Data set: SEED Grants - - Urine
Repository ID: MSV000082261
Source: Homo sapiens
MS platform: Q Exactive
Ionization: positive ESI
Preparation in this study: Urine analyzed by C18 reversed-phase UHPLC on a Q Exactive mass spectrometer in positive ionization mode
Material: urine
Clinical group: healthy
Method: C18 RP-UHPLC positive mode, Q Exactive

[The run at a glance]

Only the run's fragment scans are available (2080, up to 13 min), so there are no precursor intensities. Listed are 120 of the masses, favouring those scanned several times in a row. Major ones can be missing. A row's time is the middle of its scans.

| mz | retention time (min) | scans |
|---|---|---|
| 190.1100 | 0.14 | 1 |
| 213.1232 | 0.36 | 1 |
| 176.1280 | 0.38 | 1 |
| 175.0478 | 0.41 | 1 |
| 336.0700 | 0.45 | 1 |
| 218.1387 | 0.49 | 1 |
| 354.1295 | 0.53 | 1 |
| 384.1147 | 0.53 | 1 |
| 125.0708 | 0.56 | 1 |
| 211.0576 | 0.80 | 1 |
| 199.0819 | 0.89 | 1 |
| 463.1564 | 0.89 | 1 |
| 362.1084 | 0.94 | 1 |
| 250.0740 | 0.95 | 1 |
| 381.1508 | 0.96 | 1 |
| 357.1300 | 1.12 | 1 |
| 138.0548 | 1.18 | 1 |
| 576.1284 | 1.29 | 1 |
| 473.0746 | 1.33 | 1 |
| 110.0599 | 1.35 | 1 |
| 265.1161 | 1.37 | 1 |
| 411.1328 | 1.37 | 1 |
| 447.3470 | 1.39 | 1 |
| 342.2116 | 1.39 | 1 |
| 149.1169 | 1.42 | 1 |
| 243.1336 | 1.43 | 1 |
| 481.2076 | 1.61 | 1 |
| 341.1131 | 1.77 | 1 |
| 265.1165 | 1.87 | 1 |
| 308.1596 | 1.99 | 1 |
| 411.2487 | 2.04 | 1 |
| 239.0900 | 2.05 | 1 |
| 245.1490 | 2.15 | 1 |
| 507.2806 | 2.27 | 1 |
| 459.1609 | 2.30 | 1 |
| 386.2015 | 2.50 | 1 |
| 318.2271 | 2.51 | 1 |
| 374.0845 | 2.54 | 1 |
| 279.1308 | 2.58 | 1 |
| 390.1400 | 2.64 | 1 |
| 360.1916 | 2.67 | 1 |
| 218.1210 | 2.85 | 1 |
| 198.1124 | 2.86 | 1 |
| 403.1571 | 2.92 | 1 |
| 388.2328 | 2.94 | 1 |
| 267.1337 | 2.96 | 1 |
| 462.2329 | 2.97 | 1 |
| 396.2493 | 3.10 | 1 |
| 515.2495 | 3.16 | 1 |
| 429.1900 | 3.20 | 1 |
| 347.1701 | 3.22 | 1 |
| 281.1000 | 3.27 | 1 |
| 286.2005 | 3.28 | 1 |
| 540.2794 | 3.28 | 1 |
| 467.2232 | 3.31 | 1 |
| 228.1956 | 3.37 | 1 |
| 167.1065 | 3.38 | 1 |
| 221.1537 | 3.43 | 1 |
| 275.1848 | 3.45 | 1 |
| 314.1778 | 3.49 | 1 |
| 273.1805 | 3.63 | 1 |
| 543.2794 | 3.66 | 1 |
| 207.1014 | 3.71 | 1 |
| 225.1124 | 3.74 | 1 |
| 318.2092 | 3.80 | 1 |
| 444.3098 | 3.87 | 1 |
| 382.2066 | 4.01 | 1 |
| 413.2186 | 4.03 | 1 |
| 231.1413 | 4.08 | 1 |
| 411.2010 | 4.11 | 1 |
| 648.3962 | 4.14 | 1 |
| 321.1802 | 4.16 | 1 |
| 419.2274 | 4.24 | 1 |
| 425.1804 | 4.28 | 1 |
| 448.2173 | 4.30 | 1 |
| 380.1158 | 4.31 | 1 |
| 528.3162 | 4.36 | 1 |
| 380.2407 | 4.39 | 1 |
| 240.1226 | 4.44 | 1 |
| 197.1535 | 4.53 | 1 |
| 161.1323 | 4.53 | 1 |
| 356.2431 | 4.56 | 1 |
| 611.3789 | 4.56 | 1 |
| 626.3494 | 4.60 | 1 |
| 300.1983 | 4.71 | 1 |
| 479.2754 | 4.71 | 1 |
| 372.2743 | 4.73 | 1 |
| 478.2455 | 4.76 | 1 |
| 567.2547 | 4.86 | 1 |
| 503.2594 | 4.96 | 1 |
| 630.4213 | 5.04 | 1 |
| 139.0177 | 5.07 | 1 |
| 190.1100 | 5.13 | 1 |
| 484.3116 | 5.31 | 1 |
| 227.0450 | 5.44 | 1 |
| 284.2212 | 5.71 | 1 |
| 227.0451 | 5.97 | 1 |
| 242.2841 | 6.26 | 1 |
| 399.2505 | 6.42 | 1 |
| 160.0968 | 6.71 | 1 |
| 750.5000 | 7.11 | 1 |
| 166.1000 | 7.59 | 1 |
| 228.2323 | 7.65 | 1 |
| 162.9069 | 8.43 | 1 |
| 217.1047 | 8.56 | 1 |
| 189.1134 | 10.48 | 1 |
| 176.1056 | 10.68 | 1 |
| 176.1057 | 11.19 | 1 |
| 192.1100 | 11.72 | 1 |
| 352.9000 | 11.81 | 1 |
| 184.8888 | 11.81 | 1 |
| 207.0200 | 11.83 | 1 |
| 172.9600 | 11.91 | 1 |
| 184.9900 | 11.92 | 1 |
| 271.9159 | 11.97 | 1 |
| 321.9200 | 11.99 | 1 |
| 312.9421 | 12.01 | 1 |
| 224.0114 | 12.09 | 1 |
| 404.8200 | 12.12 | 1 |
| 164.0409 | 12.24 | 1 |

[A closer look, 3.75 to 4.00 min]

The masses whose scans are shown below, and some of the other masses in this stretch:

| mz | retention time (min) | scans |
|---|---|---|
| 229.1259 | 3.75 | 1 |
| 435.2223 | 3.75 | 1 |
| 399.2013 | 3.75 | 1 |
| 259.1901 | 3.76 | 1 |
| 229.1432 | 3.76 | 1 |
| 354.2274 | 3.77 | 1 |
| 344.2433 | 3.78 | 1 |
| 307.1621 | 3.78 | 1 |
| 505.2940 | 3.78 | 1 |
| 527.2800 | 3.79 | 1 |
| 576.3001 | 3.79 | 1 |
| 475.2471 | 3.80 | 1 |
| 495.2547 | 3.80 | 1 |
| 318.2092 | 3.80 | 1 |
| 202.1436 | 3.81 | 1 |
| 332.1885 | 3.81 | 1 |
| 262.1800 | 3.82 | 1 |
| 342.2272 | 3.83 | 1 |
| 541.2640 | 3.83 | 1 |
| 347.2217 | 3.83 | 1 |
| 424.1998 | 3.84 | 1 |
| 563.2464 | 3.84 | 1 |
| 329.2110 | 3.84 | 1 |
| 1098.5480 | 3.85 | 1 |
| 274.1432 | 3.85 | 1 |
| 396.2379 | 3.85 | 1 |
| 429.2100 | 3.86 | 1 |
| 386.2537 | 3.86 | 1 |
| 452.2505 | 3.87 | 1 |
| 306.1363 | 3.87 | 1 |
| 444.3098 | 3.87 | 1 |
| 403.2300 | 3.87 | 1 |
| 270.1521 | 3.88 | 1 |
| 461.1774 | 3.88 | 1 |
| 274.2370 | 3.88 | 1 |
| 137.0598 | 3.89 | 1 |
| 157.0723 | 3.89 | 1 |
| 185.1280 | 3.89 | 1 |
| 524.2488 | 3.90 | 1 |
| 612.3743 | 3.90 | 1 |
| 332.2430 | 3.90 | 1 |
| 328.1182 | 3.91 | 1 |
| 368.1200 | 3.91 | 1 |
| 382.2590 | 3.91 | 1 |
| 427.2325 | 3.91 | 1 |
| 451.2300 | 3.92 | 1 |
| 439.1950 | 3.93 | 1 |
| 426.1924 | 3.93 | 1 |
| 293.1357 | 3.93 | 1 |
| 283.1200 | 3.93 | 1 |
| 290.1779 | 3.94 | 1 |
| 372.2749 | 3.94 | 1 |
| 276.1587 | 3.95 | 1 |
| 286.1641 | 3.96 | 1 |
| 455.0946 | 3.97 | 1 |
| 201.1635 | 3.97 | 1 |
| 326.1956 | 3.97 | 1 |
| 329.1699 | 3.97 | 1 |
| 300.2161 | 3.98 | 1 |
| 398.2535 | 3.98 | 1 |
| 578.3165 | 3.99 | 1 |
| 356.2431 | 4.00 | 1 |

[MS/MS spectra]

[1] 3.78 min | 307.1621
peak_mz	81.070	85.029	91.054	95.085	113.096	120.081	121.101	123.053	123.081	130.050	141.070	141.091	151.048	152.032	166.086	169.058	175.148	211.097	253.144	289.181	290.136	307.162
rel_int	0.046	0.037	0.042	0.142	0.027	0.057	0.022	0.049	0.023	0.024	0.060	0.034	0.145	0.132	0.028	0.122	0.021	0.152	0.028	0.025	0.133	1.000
Likely formula C14H24N2O4 ([M+Na]+, ion C14H24N2NaO4+).
Assigned peaks:
  81.070: C6H9+
  85.029: C4H5O2+
  91.054: C7H7+
  95.085: C7H11+
  113.096: C7H13O+
  120.081: C8H10N+
  121.101: C9H13+
  123.053: C4H8N2NaO+
  123.081: C8H11O+
  130.050: C5H8NO3+
  141.070: C11H9+
  141.091: C8H13O2+
  151.048: C5H8N2NaO2+
  152.032: C5H7NNaO3+
  166.086: C9H12NO2+
  169.058: C5H10N2NaO3+
  175.148: C13H19+
  211.097: C11H15O4+ (loss of C3H9N2Na)
  253.144: C14H21O4+ (loss of H3N2Na)
  290.136: C14H21NNaO4+ (loss of NH3)
  307.162: C14H24N2NaO4+ precursor

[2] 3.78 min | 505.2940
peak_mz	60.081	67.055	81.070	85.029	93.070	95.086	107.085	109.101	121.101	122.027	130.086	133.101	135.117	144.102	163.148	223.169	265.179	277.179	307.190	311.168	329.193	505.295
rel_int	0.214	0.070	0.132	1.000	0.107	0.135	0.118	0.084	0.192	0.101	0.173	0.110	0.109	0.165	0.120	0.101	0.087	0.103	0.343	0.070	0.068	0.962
Fragments with one fitting formula: 163.148 C12H19+, 144.102 C7H14NO2+, 135.117 C10H15+, 133.101 C10H13+, 130.086 C6H12NO2+, 121.101 C9H13+, 109.101 C8H13+, 107.085 C8H11+, 95.086 C7H11+, 93.070 C7H9+, 85.029 C4H5O2+, 81.070 C6H9+, 67.055 C5H7+, 60.081 C3H10N+. Possible markers: 85.029 (the acylcarnitine marker). Formula candidates: C24H45N2O7S+ 0.17. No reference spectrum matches.

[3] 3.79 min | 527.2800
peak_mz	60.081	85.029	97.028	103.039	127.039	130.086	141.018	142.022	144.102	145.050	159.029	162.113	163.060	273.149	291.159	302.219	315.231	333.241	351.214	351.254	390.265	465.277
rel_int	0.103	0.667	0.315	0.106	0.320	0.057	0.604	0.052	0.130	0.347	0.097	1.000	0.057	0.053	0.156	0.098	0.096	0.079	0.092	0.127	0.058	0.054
Fragments with one fitting formula: 162.113 C7H16NO3+, 145.050 C6H9O4+, 144.102 C7H14NO2+, 141.018 C6H5O4+, 130.086 C6H12NO2+, 127.039 C6H7O3+, 103.039 C4H7O3+, 97.028 C5H5O2+, 85.029 C4H5O2+, 60.081 C3H10N+. Possible markers: 85.029 (the acylcarnitine marker). No confident formula. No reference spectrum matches.

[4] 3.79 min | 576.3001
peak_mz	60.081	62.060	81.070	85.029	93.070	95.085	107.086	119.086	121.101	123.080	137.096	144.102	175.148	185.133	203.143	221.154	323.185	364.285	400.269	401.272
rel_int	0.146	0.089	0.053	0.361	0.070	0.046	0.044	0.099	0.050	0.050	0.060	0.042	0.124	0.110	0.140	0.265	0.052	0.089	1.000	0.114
Likely formula C27H45NO12 ([M+H]+, ion C27H46NO12+).
Assigned peaks:
  60.081: C3H10N+
  62.060: C2H8NO+
  81.070: C6H9+
  85.029: C4H5O2+
  93.070: C7H9+
  95.085: C7H11+
  107.086: C8H11+
  119.086: C9H11+
  121.101: C9H13+
  123.080: C8H11O+
  137.096: C9H13O+
  144.102: C7H14NO2+
  175.148: C13H19+
  185.133: C14H17+
  203.143: C14H19O+
  221.154: C14H21O2+
  323.185: C18H27O5+
  364.285: C22H38NO3+
  400.269: C21H38NO6+

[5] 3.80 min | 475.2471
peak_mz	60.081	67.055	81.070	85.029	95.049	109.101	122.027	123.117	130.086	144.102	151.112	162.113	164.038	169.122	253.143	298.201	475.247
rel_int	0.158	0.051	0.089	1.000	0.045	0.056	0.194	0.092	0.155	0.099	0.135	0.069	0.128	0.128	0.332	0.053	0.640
Likely formula C22H38N2O7S ([M+H]+, ion C22H39N2O7S+).
Assigned peaks:
  60.081: C3H10N+
  67.055: C5H7+
  81.070: C6H9+
  85.029: C4H5O2+
  95.049: C6H7O+
  109.101: C8H13+
  122.027: C3H8NO2S+
  123.117: C9H15+
  130.086: C6H12NO2+
  144.102: C7H14NO2+
  151.112: C10H15O+
  162.113: C7H16NO3+
  164.038: C5H10NO3S+
  169.122: C10H17O2+
  253.143: C14H21O4+
  298.201: C16H28NO4+
  475.247: C22H39N2O7S+ precursor
Ranked candidates for C22H38N2O7S [M+H]+:
  15% CCCCCC=CC(CC(=O)OC(CC(=O)[O-])C[N+](C)(C)C)SCC(NC(C)=O)C(=O)O (in silico)
  85% none of these

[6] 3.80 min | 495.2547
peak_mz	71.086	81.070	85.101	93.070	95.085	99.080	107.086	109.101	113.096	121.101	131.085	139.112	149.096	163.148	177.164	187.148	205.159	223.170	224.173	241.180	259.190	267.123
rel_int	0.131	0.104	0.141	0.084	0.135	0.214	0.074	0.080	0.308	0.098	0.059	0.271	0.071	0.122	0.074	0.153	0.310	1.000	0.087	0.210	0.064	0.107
Fragments with one fitting formula: 163.148 C12H19+, 149.096 C10H13O+, 139.112 C9H15O+, 131.085 C10H11+, 121.101 C9H13+, 113.096 C7H13O+, 109.101 C8H13+, 107.086 C8H11+, 99.080 C6H11O+, 95.085 C7H11+, 93.070 C7H9+, 85.101 C6H13+, 81.070 C6H9+, 71.086 C5H11+. Formula candidates: C21H39N2O11+ 0.49. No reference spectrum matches.

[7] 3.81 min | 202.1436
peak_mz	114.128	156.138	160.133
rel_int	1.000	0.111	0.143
Ion formula C10H20NO3+; adduct and structure open.
Assigned peaks:
  114.128: C7H16N+ (loss of C3H4O3)
  156.138: C9H18NO+ (loss of CH2O2)
  160.133: C8H18NO2+ (loss of C2H2O)

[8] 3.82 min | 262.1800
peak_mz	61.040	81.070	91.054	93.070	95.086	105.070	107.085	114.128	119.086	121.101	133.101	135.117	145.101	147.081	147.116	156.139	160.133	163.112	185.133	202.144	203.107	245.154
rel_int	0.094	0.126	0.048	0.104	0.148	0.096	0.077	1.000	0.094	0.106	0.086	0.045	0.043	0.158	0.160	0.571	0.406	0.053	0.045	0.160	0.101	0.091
Tentative composition C16H24NO2+.
Assigned peaks:
  81.070: C6H9+
  91.054: C7H7+
  93.070: C7H9+
  95.086: C7H11+
  105.070: C8H9+
  107.085: C8H11+
  114.128: C7H16N+
  119.086: C9H11+
  121.101: C9H13+
  133.101: C10H13+
  135.117: C10H15+
  145.101: C11H13+
  147.081: C10H11O+
  147.116: C11H15+
  156.139: C9H18NO+
  160.133: C8H18NO2+
  163.112: C11H15O+ (loss of C5H9NO)
  185.133: C14H17+ (loss of C2H7NO2)
  203.107: C13H15O2+ (loss of C3H9N)
  245.154: C16H21O2+ (loss of NH3)

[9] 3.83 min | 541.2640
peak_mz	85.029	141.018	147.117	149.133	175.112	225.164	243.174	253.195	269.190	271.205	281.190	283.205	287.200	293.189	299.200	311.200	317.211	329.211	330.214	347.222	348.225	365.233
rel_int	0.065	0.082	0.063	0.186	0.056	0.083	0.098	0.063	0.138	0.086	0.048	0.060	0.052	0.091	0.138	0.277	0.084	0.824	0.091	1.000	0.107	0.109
[M+H]+ of C27H40O11; a weak lead is CC12CCC(OC3OC(C(=O)O)C(O)C(O)C3O)CC1CCC1C2C(=O)CC2(C)C1CCC2(O)C(=O)CO or something close to it. Likely class: Steroids and steroid derivatives.
Assigned peaks:
  85.029: C4H5O2+
  141.018: C6H5O4+
  147.117: C11H15+
  149.133: C11H17+
  175.112: C12H15O+
  225.164: C17H21+
  243.174: C17H23O+
  253.195: C19H25+
  269.190: C19H25O+
  271.205: C19H27O+
  281.190: C20H25O+
  283.205: C20H27O+
  287.200: C19H27O2+
  293.189: C21H25O+
  299.200: C20H27O2+
  311.200: C21H27O2+
  317.211: C20H29O3+
  329.211: C21H29O3+
  347.222: C21H31O4+
  365.233: C21H33O5+
Ranked candidates for C27H40O11 [M+H]+:
  33% CC12CCC(OC3OC(C(=O)O)C(O)C(O)C3O)CC1CCC1C2C(=O)CC2(C)C1CCC2(O)C(=O)CO
  23% CC12CCC(O)CC1CCC1C2C(=O)CC2(C)C1CCC2(O)C(=O)COC1OC(C(=O)O)C(O)C(O)C1O
  44% none of these

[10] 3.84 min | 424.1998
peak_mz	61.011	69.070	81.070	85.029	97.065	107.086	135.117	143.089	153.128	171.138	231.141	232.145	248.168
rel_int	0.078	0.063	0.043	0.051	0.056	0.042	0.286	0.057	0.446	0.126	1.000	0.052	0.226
Precursor loses C6H8O6 to 248.168. Formula candidates: C18H34NO8S+ 0.70. Top candidate: [M+NH4]+ of C18H30O8S. Under C18H34NO8S+: fragments: 248.168 C12H26NO2S+, 231.141 C12H23O2S+, 171.138 C10H19O2+, 153.128 C10H17O+, 143.089 C8H15S+, 135.117 C10H15+, 107.086 C8H11+, 97.065 C6H9O+, 85.029 C4H5O2+, 81.070 C6H9+, 69.070 C5H9+, 61.011 C2H5S+. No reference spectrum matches.

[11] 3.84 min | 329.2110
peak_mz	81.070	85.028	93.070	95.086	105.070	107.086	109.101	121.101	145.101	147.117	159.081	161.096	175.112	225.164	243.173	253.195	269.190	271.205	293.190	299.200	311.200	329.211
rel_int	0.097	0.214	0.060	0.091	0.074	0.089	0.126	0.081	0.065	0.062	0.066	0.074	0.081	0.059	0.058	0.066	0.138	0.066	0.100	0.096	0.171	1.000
Ion formula C21H29O3+; adduct and structure open.
Assigned peaks:
  81.070: C6H9+
  85.028: C4H5O2+
  93.070: C7H9+
  95.086: C7H11+
  105.070: C8H9+
  107.086: C8H11+
  109.101: C8H13+
  121.101: C9H13+
  145.101: C11H13+
  147.117: C11H15+
  159.081: C11H11O+
  161.096: C11H13O+
  175.112: C12H15O+
  225.164: C17H21+
  243.173: C17H23O+ (loss of C4H6O2)
  253.195: C19H25+ (loss of C2H4O3)
  269.190: C19H25O+ (loss of C2H4O2)
  271.205: C19H27O+ (loss of C2H2O2)
  293.190: C21H25O+ (loss of 2 H2O)
  299.200: C20H27O2+ (loss of CH2O)
  311.200: C21H27O2+ (loss of H2O)
  329.211: C21H29O3+ precursor

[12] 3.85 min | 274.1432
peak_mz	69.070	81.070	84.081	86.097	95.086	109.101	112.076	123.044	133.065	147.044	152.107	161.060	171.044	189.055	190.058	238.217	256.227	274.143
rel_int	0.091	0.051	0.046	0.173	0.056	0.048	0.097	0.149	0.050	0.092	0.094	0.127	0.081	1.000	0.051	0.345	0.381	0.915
[M+H]+ of C16H19NO3; a weak lead is O=C(C=CC=Cc1ccc(O)c(O)c1)N1CCCCC1 or something close to it.
Assigned peaks:
  69.070: C5H9+
  81.070: C6H9+
  84.081: C5H10N+
  86.097: C5H12N+
  95.086: C7H11+
  109.101: C8H13+
  112.076: C6H10NO+
  123.044: C7H7O2+
  133.065: C9H9O+
  147.044: C9H7O2+
  152.107: C9H14NO+
  161.060: C10H9O2+
  171.044: C11H7O2+
  189.055: C11H9O3+ (loss of C5H11N)
  274.143: C16H20NO3+ precursor
Ranked candidates for C16H19NO3 [M+H]+:
  41% O=C(C=CC=Cc1ccc(O)c(O)c1)N1CCCCC1
  59% none of these

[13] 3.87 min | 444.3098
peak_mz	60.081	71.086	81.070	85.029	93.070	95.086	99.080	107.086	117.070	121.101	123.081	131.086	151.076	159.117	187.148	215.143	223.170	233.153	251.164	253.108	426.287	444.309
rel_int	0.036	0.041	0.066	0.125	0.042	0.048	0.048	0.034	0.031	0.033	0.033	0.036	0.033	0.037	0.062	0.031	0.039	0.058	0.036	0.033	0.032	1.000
Formula candidates: C27H42NO4+ 0.83. Under C27H42NO4+: assigned product ions: 251.164 C15H23O3+, 233.153 C15H21O2+, 223.170 C14H23O2+, 215.143 C15H19O+, 187.148 C14H19+, 159.117 C12H15+, 151.076 C9H11O2+, 131.086 C10H11+, 123.081 C8H11O+, 121.101 C9H13+, 117.070 C9H9+, 107.086 C8H11+, 99.080 C6H11O+, 95.086 C7H11+, 93.070 C7H9+, 85.029 C4H5O2+, 81.070 C6H9+, 71.086 C5H11+, 60.081 C3H10N+. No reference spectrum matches.

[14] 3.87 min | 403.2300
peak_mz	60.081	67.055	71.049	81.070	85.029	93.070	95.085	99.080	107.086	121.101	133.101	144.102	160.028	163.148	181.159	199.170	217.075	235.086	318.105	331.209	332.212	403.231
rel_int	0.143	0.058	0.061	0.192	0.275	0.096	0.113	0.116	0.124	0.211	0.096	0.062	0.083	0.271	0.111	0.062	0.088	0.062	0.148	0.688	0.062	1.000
Tentative composition C18H36NaO8+.
Assigned peaks:
  67.055: C5H7+
  71.049: C4H7O+
  81.070: C6H9+
  85.029: C4H5O2+
  93.070: C7H9+
  95.085: C7H11+
  99.080: C6H11O+
  107.086: C8H11+
  121.101: C9H13+
  133.101: C10H13+
  163.148: C12H19+
  181.159: C12H21O+
  199.170: C12H23O2+
  331.209: C15H32NaO6+ (loss of C3H4O2)
  403.231: C18H36NaO8+ precursor
Ranked candidates for C18H36O8 [M+Na]+:
  19% CCC(C)COCCOCCOCCOCCOCCOCCC(=O)O
  6% CCCCCOCCOCCOCCOCCOCCOCCC(=O)O
  75% none of these

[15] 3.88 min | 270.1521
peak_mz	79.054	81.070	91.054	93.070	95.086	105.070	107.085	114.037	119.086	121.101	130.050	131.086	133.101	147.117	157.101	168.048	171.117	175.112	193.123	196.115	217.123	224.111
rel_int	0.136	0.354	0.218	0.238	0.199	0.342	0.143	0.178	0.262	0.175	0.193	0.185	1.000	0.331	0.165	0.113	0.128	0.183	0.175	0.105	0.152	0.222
Tentative composition C14H24NO2S+. Another ion of the same compound would help confirm this.
Assigned peaks:
  79.054: C6H7+
  81.070: C6H9+
  91.054: C7H7+
  93.070: C7H9+
  95.086: C7H11+
  105.070: C8H9+
  107.085: C8H11+
  114.037: C5H8NS+
  119.086: C9H11+
  121.101: C9H13+
  131.086: C10H11+
  133.101: C10H13+
  147.117: C11H15+
  157.101: C12H13+
  168.048: C8H10NOS+
  171.117: C13H15+
  175.112: C12H15O+
  193.123: C12H17O2+ (loss of C2H7NS)
  196.115: C11H18NS+ (loss of C3H6O2)
  224.111: C12H18NOS+ (loss of C2H6O)

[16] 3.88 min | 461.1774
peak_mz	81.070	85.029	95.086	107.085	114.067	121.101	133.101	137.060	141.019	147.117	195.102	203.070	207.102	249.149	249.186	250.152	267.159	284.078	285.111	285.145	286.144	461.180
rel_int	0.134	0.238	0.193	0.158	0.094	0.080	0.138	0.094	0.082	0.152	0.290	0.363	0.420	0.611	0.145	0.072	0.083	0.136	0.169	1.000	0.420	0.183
Precursor loses C6H8O6 to 285.145. Fragments with one fitting formula: 147.117 C11H15+, 141.019 C6H5O4+, 133.101 C10H13+, 121.101 C9H13+, 107.085 C8H11+, 95.086 C7H11+, 85.029 C4H5O2+, 81.070 C6H9+. No confident formula. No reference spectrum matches.

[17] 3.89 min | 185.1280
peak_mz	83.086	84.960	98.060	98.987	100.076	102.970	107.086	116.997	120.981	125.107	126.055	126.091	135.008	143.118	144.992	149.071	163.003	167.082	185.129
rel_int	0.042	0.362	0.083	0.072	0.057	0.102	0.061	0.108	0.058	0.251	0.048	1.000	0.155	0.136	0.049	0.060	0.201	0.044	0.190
Likely formula C9H16N2O2 ([M+H]+, ion C9H17N2O2+).
Assigned peaks:
  83.086: C6H11+
  98.060: C5H8NO+ (loss of C4H9NO)
  100.076: C5H10NO+ (loss of C4H7NO)
  107.086: C8H11+ (loss of CH6N2O2)
  125.107: C7H13N2+ (loss of C2H4O2)
  126.055: C6H8NO2+ (loss of C3H9N)
  126.091: C7H12NO+ (loss of C2H5NO)
  143.118: C7H15N2O+ (loss of C2H2O)
  185.129: C9H17N2O2+ precursor
Ranked candidates for C9H16N2O2 [M+H]+:
  46% N-[3-(2-oxopyrrolidin-1-yl)propyl]acetamide, CC(=O)NCCCN1CCCC1=O
  54% none of these

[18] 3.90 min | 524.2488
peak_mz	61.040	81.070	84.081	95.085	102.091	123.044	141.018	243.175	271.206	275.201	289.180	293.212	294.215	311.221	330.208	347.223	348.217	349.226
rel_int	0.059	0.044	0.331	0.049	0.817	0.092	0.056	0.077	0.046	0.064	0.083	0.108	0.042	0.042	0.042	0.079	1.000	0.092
Likely formula C26H37NO10 ([M+H]+, ion C26H38NO10+).
Assigned peaks:
  81.070: C6H9+
  84.081: C5H10N+
  95.085: C7H11+
  102.091: C5H12NO+
  123.044: C7H7O2+
  141.018: C6H5O4+
  243.175: C17H23O+
  271.206: C19H27O+
  275.201: C18H27O2+
  289.180: C18H25O3+
  293.212: C18H29O3+
  311.221: C18H31O4+
  330.208: C20H28NO3+
  348.217: C20H30NO4+

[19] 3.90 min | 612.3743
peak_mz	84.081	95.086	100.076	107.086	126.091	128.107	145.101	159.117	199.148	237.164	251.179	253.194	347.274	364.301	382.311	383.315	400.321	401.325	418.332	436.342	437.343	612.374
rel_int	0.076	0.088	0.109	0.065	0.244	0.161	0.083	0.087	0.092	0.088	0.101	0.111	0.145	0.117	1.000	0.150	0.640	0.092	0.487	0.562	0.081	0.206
Likely formula C32H53NO10 ([M+H]+, ion C32H54NO10+). Likely class: Steroids and steroid derivatives.
Assigned peaks:
  84.081: C5H10N+
  95.086: C7H11+
  100.076: C5H10NO+
  107.086: C8H11+
  126.091: C7H12NO+
  128.107: C7H14NO+
  145.101: C11H13+
  159.117: C12H15+
  199.148: C15H19+
  237.164: C18H21+
  251.179: C19H23+
  253.194: C19H25+
  382.311: C26H40NO+
  400.321: C26H42NO2+
  418.332: C26H44NO3+
  436.342: C26H46NO4+
  612.374: C32H54NO10+ precursor

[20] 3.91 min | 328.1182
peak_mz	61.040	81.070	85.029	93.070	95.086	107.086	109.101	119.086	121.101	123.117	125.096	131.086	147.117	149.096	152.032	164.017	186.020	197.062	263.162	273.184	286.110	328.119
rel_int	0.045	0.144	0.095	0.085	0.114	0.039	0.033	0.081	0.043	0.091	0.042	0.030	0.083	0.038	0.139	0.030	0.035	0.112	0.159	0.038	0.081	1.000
Likely formula C13H23NO5S ([M+Na]+, ion C13H23NNaO5S+). Another ion of the same compound would help confirm this.
Assigned peaks:
  81.070: C6H9+
  85.029: C4H5O2+
  93.070: C7H9+
  95.086: C7H11+
  107.086: C8H11+
  109.101: C8H13+
  119.086: C9H11+
  121.101: C9H13+
  123.117: C9H15+
  125.096: C8H13O+
  131.086: C10H11+
  147.117: C11H15+
  149.096: C10H13O+
  152.032: C5H7NNaO3+
  164.017: C8H6NOS+
  186.020: C5H9NNaO3S+
  286.110: C13H20NO4S+
  328.119: C13H23NNaO5S+ precursor

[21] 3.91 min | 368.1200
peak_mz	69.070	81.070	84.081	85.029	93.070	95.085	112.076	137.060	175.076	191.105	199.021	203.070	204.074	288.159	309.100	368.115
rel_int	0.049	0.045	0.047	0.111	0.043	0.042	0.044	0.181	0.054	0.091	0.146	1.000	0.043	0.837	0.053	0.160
Fragments with one fitting formula: 137.060 C8H9O2+, 85.029 C4H5O2+. No confident formula. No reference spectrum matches.

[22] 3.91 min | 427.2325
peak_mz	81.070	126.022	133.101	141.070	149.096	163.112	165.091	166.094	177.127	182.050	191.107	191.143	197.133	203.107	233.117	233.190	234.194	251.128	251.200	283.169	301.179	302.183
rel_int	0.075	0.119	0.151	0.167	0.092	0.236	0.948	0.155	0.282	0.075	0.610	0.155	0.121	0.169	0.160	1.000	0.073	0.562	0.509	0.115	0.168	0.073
Precursor loses C6H8O6 to 251.200. Formula candidates: C22H35O8+ 0.74. Under C22H35O8+: fragment formulas: 301.179 C19H25O3+, 283.169 C19H23O2+, 251.200 C16H27O2+, 251.128 C14H19O4+, 233.190 C16H25O+, 233.117 C14H17O3+, 203.107 C13H15O2+, 197.133 C15H17+, 191.143 C13H19O+, 191.107 C12H15O2+, 177.127 C12H17O+, 165.091 C10H13O2+, 163.112 C11H15O+, 149.096 C10H13O+, 141.070 C11H9+, 133.101 C10H13+, 81.070 C6H9+. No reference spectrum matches.

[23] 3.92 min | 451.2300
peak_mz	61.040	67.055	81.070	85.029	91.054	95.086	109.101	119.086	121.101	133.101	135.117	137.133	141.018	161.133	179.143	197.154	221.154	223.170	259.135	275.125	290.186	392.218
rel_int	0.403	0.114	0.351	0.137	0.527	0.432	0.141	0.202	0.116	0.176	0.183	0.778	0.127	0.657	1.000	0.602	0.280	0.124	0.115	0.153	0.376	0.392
Fragments with one fitting formula: 161.133 C12H17+, 137.133 C10H17+, 135.117 C10H15+, 133.101 C10H13+, 121.101 C9H13+, 119.086 C9H11+, 109.101 C8H13+, 95.086 C7H11+, 91.054 C7H7+, 85.029 C4H5O2+, 81.070 C6H9+, 67.055 C5H7+. Possible markers: 91.054 (benzyl or tropylium). Formula candidates: C22H36NaO8+ 0.17. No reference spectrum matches.

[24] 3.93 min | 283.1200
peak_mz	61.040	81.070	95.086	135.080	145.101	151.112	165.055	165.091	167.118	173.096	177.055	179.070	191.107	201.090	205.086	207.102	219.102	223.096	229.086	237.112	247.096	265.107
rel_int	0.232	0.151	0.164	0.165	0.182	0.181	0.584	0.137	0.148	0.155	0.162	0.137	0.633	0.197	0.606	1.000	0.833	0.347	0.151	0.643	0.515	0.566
Fragments with one fitting formula: 167.118 C9H15N2O+, 151.112 C10H15O+, 145.101 C11H13+, 95.086 C7H11+, 81.070 C6H9+. No confident formula. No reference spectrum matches.

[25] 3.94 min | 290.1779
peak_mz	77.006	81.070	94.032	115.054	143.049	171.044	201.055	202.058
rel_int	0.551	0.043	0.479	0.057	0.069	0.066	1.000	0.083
Tentative composition C14H28NO3S+. This spectrum alone may not be enough to confirm it.
Assigned peaks:
  77.006: C2H5OS+
  81.070: C6H9+
  115.054: C9H7+

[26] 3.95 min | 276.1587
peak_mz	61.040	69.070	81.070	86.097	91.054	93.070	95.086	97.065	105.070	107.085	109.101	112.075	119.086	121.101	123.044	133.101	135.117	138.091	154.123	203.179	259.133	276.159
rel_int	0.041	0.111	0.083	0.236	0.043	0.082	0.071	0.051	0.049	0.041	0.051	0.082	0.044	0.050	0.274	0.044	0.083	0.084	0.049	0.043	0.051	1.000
Tentative composition C16H22NO3+.
Assigned peaks:
  69.070: C5H9+
  81.070: C6H9+
  86.097: C5H12N+
  91.054: C7H7+
  93.070: C7H9+
  95.086: C7H11+
  97.065: C6H9O+
  105.070: C8H9+
  107.085: C8H11+
  109.101: C8H13+
  112.075: C6H10NO+
  119.086: C9H11+
  121.101: C9H13+
  123.044: C7H7O2+
  133.101: C10H13+
  135.117: C10H15+
  138.091: C8H12NO+
  154.123: C9H16NO+
  259.133: C16H19O3+ (loss of NH3)
  276.159: C16H22NO3+ precursor

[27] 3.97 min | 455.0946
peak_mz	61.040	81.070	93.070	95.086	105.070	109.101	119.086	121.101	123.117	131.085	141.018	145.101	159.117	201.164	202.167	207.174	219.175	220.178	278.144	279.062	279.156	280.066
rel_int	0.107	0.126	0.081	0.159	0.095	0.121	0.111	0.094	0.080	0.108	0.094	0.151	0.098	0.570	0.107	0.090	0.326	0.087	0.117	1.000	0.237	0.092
Likely formula C21H20O10 ([M+Na]+, ion C21H20NaO10+).
Assigned peaks:
  81.070: C6H9+
  93.070: C7H9+
  95.086: C7H11+
  105.070: C8H9+
  109.101: C8H13+
  119.086: C9H11+
  121.101: C9H13+
  123.117: C9H15+
  131.085: C10H11+
  141.018: C6H5O4+
  145.101: C11H13+
  159.117: C12H15+
  279.062: C15H12NaO4+

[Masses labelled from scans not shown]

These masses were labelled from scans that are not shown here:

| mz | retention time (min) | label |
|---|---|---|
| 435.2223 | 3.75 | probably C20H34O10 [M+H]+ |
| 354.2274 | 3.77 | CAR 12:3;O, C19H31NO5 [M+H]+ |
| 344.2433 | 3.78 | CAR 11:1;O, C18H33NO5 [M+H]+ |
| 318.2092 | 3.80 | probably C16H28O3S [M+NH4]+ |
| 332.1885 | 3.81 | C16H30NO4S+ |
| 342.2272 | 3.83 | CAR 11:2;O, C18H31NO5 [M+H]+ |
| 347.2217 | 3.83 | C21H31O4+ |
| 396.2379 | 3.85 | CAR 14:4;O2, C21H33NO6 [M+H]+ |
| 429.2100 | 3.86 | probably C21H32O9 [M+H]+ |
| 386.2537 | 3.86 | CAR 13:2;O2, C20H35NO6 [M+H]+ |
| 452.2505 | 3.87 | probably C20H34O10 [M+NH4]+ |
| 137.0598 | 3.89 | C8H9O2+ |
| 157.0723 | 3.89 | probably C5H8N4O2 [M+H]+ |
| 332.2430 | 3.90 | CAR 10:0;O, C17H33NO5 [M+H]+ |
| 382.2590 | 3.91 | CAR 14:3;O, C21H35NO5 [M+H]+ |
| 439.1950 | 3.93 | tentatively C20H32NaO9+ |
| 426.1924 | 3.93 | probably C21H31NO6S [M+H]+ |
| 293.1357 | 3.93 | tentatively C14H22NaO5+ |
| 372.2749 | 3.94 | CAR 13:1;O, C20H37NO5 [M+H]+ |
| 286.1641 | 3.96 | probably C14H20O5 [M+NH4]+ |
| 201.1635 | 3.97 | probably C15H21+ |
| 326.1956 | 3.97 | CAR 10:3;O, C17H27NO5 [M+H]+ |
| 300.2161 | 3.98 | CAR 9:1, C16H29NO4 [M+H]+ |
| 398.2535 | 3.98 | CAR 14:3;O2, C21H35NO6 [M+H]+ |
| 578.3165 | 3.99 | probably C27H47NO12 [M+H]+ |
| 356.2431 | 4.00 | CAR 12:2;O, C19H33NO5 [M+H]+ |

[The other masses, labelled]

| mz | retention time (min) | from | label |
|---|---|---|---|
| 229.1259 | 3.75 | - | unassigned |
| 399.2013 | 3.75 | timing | probably [M+H-2H2O]+ of the molecule that gives 435.2223 (C20H34O10) |
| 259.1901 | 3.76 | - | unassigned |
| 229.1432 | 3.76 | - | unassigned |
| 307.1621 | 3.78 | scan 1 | probably C14H24N2O4 [M+Na]+ |
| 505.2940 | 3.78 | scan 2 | unassigned |
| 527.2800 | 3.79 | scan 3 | unassigned |
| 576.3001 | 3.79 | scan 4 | probably C27H45NO12 [M+H]+ |
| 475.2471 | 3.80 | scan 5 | probably C22H38N2O7S [M+H]+ |
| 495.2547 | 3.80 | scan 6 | unassigned |
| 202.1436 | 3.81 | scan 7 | C10H20NO3+ |
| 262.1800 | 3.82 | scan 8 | tentatively C16H24NO2+ |
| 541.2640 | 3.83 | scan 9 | tentatively CC12CCC(OC3OC(C(=O)O)C(O)C(O)C3O)CC1CCC1C2C(=O)CC2(C)C1CCC2(O)C(=O)CO or an isomer, C27H40O11 [M+H]+ |
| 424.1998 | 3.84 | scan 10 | unassigned |
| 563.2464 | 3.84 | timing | probably [M+Na]+ of the molecule that gives 541.2640 (C27H40O11) |
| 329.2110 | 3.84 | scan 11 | C21H29O3+ |
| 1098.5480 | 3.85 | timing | probably [2M+NH4]+ of the molecule that gives 541.2640 (C27H40O11) |
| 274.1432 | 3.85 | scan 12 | tentatively O=C(C=CC=Cc1ccc(O)c(O)c1)N1CCCCC1 or an isomer, C16H19NO3 [M+H]+ |
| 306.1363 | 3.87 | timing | probably [M+H]+ of the molecule that gives 328.1182 (C13H23NO5S) |
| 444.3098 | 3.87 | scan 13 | unassigned |
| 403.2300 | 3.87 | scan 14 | tentatively C18H36NaO8+ |
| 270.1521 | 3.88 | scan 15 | tentatively C14H24NO2S+ |
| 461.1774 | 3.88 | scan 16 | unassigned |
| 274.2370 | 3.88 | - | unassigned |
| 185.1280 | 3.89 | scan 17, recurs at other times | probably C9H16N2O2 [M+H]+ (perhaps background, or a peak's tail) |
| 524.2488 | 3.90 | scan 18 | probably C26H37NO10 [M+H]+ |
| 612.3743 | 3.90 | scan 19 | probably C32H53NO10 [M+H]+ |
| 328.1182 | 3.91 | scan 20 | probably C13H23NO5S [M+Na]+ |
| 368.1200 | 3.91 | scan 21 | unassigned |
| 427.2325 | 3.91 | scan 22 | unassigned |
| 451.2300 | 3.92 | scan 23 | unassigned |
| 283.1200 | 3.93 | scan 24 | unassigned |
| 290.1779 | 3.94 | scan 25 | tentatively C14H28NO3S+ |
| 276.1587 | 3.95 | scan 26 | tentatively C16H22NO3+ |
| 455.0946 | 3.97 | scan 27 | probably C21H20O10 [M+Na]+ |
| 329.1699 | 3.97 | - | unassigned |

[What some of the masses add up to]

- At 3.75 min, 2 masses probably come from one molecule, C20H34O10: 435.2223 [M+H]+ and 399.2013 [M+H-2H2O]+.
- At 3.83 min, 3 masses probably come from one molecule, tentatively CC12CCC(OC3OC(C(=O)O)C(O)C(O)C3O)CC1CCC1C2C(=O)CC2(C)C1CCC2(O)C(=O)CO or an isomer (C27H40O11): 541.2640 [M+H]+, 563.2464 [M+Na]+ and 1098.5480 [2M+NH4]+.
- At 3.91 min, 2 masses probably come from one molecule, C13H23NO5S: 328.1182 [M+Na]+ and 306.1363 [M+H]+.